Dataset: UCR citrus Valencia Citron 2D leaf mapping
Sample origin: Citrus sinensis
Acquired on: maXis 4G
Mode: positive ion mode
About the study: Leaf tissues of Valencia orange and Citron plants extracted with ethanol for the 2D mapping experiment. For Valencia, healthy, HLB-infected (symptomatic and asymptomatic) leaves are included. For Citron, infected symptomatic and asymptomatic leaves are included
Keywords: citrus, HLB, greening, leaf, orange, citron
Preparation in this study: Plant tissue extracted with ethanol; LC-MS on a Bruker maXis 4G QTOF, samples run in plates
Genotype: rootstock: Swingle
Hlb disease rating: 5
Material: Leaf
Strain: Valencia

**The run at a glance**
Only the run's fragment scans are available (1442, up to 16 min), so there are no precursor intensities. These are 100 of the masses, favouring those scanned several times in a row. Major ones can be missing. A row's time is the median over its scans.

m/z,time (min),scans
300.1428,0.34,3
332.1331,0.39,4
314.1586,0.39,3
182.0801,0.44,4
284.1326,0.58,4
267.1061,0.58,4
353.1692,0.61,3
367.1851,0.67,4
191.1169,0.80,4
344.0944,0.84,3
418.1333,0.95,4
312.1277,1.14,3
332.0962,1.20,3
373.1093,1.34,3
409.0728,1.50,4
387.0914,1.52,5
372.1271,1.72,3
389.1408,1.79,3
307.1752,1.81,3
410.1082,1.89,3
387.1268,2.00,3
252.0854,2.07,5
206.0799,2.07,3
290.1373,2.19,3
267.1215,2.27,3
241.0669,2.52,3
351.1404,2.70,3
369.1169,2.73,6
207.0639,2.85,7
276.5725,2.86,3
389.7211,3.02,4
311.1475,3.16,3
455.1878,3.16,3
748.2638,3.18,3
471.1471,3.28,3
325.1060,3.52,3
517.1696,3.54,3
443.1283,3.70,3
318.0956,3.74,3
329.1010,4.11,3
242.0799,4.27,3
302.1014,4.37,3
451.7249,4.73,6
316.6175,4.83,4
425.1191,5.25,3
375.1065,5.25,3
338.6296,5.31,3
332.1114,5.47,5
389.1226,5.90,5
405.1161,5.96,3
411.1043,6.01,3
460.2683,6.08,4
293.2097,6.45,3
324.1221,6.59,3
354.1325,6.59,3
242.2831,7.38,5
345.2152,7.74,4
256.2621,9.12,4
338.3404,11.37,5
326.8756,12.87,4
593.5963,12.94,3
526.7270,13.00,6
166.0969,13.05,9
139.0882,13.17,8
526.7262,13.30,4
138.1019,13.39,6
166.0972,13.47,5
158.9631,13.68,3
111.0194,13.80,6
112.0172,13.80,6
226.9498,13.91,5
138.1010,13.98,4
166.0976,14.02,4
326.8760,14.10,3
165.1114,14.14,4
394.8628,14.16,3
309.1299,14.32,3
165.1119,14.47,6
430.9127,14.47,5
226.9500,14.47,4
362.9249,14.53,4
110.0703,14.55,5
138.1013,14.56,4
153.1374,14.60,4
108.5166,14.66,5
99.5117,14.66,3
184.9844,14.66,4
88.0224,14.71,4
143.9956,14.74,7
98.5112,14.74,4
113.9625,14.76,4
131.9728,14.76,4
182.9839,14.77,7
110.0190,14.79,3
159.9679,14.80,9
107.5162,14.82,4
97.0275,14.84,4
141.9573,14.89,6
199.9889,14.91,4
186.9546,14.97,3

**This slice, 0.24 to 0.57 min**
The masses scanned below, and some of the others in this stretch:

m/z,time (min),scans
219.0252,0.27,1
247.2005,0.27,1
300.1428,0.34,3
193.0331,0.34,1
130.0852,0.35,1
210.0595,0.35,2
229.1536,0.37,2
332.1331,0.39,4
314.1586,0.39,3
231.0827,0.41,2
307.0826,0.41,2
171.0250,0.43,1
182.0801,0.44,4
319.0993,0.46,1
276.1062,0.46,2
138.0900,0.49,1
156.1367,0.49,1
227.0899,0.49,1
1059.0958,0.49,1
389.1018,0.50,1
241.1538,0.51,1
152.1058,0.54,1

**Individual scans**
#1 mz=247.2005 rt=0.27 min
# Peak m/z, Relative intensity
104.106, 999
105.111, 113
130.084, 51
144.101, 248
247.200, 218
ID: Ion formula probably C12H27N2O3+.
Peaks:
  247.200 C12H27N2O3+ precursor
  144.101 C7H14NO2+ loss of C5H13NO
  130.084 C6H12NO2+ loss of C6H15NO
  104.106 C5H14NO+ loss of C7H13NO2

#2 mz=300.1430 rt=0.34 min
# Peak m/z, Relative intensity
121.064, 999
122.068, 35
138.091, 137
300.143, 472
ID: C14H22NO6+; most likely C14H21NO6 as [M+H]+. No structure assigned.
Chance of each structure for C14H21NO6 [M+H]+:
  NCCc1ccc(OC2OC(CO)C(O)C(O)C2O)cc1 (in silico): 0.15
  other: 0.85
Peaks:
  300.143 C14H22NO6+ precursor
  138.091 C8H12NO+ loss of C6H10O5
  121.064 C8H9O+ loss of C6H13NO5

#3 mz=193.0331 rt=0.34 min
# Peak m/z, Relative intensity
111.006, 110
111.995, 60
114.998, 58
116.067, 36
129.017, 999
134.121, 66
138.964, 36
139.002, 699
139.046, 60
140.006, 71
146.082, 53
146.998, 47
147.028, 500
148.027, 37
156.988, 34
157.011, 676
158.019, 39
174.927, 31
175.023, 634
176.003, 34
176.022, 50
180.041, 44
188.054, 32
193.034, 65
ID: [M+H]+ of Citric acid (C6H8O7); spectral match. O=C(O)CC(O)(CC(=O)O)C(=O)O.
Peaks:
  193.034 C6H9O7+ precursor
  175.023 C6H7O6+ loss of H2O
  157.011 C6H5O5+ loss of 2 H2O
  147.028 C5H7O5+ loss of CH2O2
  129.017 C5H5O4+ loss of CH2O2 + H2O

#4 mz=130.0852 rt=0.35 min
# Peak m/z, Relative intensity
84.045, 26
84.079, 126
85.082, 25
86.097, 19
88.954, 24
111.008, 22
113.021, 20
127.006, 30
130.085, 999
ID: C6H12NO2+; most likely C6H11NO2 as [M+H]+. No structure assigned. This scan alone may not settle the call.
Chance of each structure for C6H11NO2 [M+H]+:
  2-iminohexanoic acid, CCCCC(=N)C(=O)O: 0.08
  2-imino-3-methylpentanoic acid, CCC(C)C(=N)C(=O)O: 0.06
  other: 0.86
Peaks:
  130.085 C6H12NO2+ precursor
  86.097 C5H12N+ loss of CO2
  84.079 C5H10N+ loss of CH2O2
  84.045 C4H6NO+ loss of C2H6O

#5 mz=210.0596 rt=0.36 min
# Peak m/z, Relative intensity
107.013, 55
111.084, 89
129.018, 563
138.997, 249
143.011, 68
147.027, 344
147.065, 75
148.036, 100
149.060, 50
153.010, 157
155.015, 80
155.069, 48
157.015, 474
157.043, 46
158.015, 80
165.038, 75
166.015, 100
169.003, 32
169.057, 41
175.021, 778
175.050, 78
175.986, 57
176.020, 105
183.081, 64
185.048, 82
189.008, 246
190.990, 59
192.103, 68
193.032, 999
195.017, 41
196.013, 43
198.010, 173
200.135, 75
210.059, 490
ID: Comes out with scan 3, and together they fit one molecule, C6H8O7, as [M+H]+ there and [M+NH4]+ here. So this ion is probably C6H12NO7+.
Chance of each structure for C6H8O7 [M+NH4]+:
  Citric acid, O=C(O)CC(O)(CC(=O)O)C(=O)O: 0.23
  other: 0.77
Peaks:
  210.059 C6H12NO7+ precursor
  193.032 C6H9O7+ loss of NH3
  176.020 C5H6NO6+
  175.021 C6H7O6+ loss of H2O + NH3
  165.038 C5H9O6+ loss of CH3NO
  147.027 C5H7O5+ loss of CH5NO2
  129.018 C5H5O4+

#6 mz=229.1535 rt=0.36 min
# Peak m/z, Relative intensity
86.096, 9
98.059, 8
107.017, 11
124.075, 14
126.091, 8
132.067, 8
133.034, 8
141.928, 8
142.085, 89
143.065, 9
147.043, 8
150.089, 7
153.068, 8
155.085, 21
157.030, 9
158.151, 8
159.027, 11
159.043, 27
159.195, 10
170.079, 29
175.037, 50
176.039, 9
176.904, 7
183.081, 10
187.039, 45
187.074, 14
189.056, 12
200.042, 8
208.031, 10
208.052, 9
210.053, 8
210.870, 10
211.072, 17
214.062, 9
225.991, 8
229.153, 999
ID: Ion formula probably C11H21N2O3+. This scan alone may not settle the call.

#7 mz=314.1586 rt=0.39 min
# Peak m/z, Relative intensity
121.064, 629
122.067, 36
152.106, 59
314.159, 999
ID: Ion formula C15H24NO6+; adduct and structure open.
Peaks:
  314.159 C15H24NO6+ precursor
  152.106 C9H14NO+ loss of C6H10O5
  121.064 C8H9O+ loss of C7H15NO5

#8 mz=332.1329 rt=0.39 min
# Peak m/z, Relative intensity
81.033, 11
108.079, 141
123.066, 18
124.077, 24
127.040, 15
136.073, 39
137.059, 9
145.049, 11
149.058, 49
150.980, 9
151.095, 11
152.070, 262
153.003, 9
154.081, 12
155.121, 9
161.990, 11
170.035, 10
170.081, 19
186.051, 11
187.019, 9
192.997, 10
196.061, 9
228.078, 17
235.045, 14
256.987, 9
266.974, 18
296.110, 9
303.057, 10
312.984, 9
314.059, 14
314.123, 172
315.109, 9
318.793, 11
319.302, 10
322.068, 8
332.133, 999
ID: Tentatively Pyridoxine + O-Hex, Cc1ncc(COC2OC(CO)C(O)C(O)C2O)c(CO)c1O or a related isomer (C14H21NO8, [M+H]+).
Chance of each structure for C14H21NO8 [M+H]+:
  Pyridoxine + O-Hex, Cc1ncc(COC2OC(CO)C(O)C(O)C2O)c(CO)c1O: 0.23
  Cc1ncc(COCC2OC(O)C(O)C(O)C2O)c(CO)c1O: 0.06
  Cc1ncc(COC2(CO)OC(CO)C(O)C2O)c(CO)c1O: 0.04
  other: 0.67
Peaks:
  332.133 C14H22NO8+ precursor
  314.123 C14H20NO7+ loss of H2O
  235.045 C8H11O8+ loss of C6H11N
  170.081 C8H12NO3+ loss of C6H10O5
  152.070 C8H10NO2+ loss of C6H12O6
  151.095 C6H15O4+ loss of C8H7NO4
  149.058 C9H9O2+ loss of C5H13NO6
  145.049 C6H9O4+ loss of C8H13NO4
  123.066 C4H11O4+
  108.079 C7H10N+
  81.033 C5H5O+

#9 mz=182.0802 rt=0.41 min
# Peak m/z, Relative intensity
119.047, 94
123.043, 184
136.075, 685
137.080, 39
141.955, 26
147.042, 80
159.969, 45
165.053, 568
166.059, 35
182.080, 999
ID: Tyrosine, C9H11NO3, [M+H]+, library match (level 2). SMILES NC(Cc1ccc(O)cc1)C(=O)O.
Peaks:
  182.080 C9H12NO3+ precursor
  165.053 C9H9O3+ loss of NH3
  147.042 C9H7O2+ loss of H2O + NH3
  136.075 C8H10NO+ loss of CH2O2
  123.043 C7H7O2+ loss of C2H5NO

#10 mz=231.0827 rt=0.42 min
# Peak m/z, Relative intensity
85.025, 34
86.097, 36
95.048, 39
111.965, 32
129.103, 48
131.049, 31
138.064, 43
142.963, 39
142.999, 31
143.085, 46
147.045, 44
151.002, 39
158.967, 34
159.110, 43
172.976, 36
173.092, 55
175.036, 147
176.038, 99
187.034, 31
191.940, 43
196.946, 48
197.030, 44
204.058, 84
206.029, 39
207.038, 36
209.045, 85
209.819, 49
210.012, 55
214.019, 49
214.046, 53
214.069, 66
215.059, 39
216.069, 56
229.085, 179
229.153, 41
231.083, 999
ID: Losses from the precursor: C6H10O4 to 85.025. By mass alone: 129.103 C6H13N2O+. Formula: undetermined. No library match.

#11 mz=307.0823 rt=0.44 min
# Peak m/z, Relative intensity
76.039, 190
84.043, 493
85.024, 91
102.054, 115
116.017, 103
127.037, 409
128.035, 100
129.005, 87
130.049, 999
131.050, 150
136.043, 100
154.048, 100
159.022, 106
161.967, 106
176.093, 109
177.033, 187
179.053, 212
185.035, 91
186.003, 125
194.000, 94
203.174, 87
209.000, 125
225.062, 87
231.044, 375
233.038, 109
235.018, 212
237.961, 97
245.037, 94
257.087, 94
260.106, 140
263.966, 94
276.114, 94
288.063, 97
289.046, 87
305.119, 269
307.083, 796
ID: By mass alone: 130.049 C5H8NO3+, 102.054 C4H8NO2+, 76.039 C2H6NO2+. Formula: undetermined. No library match.

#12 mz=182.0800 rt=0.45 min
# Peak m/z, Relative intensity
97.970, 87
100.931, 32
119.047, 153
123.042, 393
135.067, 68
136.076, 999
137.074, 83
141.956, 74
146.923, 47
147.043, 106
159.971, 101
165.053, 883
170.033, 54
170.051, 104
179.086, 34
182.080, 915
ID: [M+H]+ of C9H11NO3: Tyrosine, NC(Cc1ccc(O)cc1)C(=O)O. Likely class: Carboxylic acids and derivatives.
Chance of each structure for C9H11NO3 [M+H]+:
  Tyrosine, NC(Cc1ccc(O)cc1)C(=O)O: 0.91
  other: 0.09
Peaks:
  182.080 C9H12NO3+ precursor
  165.053 C9H9O3+ loss of NH3
  147.043 C9H7O2+ loss of H2O + NH3
  136.076 C8H10NO+ tyrosine immonium
  123.042 C7H7O2+ loss of C2H5NO
  119.047 C8H7O+ loss of CH5NO2

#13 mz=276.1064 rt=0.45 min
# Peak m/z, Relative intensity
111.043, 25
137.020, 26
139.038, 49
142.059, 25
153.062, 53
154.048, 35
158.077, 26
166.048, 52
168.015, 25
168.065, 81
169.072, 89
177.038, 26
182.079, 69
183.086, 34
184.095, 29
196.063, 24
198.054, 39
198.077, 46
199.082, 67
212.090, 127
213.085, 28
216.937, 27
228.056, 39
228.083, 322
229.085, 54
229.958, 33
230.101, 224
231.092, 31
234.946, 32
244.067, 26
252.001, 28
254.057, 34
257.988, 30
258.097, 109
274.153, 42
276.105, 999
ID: Ion formula probably C11H18NO7+.
Peaks:
  276.105 C11H18NO7+ precursor
  258.097 C11H16NO6+ loss of H2O
  230.101 C10H16NO5+ loss of CH2O2
  228.083 C10H14NO5+ loss of CH4O2
  212.090 C10H14NO4+ loss of CH2O2 + H2O
  198.077 C9H12NO4+ loss of C2H6O3
  184.095 C9H14NO3+ loss of C2H4O4
  183.086 C6H15O6+ loss of C5H3NO
  182.079 C9H12NO3+ loss of C2H6O4
  177.038 C6H9O6+ loss of C5H9NO
  168.065 C8H10NO3+ loss of C3H8O4
  166.048 C8H8NO3+
  154.048 C7H8NO3+ loss of C4H10O4
  139.038 C7H7O3+ loss of C4H11NO4
  111.043 C6H7O2+ loss of C5H11NO5

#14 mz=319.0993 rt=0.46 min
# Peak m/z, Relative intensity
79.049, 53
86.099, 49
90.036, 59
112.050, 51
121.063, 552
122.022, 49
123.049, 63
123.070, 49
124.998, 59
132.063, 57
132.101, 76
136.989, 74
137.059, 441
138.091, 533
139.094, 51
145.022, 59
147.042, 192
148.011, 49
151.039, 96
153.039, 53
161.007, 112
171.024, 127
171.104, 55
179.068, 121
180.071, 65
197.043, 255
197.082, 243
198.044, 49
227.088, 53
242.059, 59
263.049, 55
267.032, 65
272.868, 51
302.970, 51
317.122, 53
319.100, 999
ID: Ion formula probably C11H20NaO9+. Another ion of the same compound would help confirm this.
Peaks:
  319.100 C11H20NaO9+ precursor
  171.024 C5H8NaO5+ loss of C6H12O4
  161.007 C5H5O6+
  153.039 C4H9O6+ loss of C7H11NaO3
  151.039 C8H7O3+
  137.059 C8H9O2+

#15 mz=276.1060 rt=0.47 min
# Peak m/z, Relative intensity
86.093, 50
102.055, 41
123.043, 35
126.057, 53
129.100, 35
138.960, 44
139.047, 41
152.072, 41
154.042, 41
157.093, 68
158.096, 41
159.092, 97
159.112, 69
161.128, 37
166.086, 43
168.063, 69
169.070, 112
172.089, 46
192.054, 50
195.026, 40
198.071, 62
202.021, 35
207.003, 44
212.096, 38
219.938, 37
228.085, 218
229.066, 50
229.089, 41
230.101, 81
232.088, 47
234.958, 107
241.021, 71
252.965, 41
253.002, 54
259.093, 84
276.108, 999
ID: By mass alone: 158.096 C11H12N+, 102.055 C4H8NO2+. Formula: undetermined. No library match.

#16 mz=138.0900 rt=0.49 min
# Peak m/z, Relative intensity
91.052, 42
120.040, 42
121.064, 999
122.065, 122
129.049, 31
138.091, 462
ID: Ion formula probably C8H12NO+.
Peaks:
  138.091 C8H12NO+ precursor
  121.064 C8H9O+ loss of NH3

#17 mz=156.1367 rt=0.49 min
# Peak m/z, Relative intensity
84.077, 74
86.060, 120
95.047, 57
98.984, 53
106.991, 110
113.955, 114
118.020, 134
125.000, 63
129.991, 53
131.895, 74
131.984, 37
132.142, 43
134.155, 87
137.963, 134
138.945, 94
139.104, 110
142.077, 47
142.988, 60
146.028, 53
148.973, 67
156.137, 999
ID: Ion formula probably C9H18NO+. This scan alone may not settle the call.

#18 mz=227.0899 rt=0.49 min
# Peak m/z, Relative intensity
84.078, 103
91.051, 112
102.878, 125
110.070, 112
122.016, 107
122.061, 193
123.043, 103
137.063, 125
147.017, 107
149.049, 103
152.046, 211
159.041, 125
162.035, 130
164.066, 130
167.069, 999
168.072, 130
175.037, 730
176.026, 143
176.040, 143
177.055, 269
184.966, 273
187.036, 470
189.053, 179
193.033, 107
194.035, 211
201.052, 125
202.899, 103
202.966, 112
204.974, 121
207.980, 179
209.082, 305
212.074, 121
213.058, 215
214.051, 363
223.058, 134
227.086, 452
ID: Ion formula probably C11H15O5+. This scan alone may not settle the call. Much of the strong signal is not assigned to this ion.

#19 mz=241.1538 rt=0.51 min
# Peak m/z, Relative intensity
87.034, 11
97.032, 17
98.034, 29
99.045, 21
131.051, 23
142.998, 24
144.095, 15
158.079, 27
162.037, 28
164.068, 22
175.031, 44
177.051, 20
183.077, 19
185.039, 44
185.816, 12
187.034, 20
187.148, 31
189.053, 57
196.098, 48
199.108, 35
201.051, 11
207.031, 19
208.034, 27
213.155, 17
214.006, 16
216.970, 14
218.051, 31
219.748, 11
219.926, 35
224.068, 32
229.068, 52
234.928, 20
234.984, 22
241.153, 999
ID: Ion formula C12H21N2O3+; adduct and structure open. This scan alone may not settle the call.

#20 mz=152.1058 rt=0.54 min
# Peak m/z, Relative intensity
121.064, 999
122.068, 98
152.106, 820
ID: Ion formula probably C9H14NO+. This scan alone may not settle the call.
Peaks:
  152.106 C9H14NO+ precursor
  121.064 C8H9O+ loss of CH5N

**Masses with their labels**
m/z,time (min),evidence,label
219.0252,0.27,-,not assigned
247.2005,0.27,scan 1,tentatively C12H27N2O3+
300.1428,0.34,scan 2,probably C14H21NO6 [M+H]+
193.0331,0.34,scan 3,"putatively Citric acid, C6H8O7 [M+H]+"
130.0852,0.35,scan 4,probably C6H11NO2 [M+H]+
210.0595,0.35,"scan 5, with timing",probably [M+NH4]+ of the molecule that gives 193.0331 (putatively Citric acid)
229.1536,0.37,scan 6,tentatively C11H21N2O3+
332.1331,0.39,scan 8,"tentatively Pyridoxine + O-Hex or an isomer, C14H21NO8 [M+H]+"
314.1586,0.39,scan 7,C15H24NO6+
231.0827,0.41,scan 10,not assigned
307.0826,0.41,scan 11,not assigned
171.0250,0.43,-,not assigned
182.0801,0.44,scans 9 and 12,"putatively Tyrosine, C9H11NO3 [M+H]+"
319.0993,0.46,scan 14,tentatively C11H20NaO9+
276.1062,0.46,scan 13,tentatively C11H18NO7+
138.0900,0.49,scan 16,tentatively C8H12NO+
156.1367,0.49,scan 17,tentatively C9H18NO+
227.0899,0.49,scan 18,tentatively C11H15O5+ (the spectrum may be mixed)
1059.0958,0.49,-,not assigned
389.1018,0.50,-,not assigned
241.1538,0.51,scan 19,probably C12H21N2O3+
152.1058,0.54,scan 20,tentatively C9H14NO+

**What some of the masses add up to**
- At 0.34 min, 2 masses probably come from one molecule, putatively Citric acid (C6H8O7): 193.0331 [M+H]+ and 210.0595 [M+NH4]+.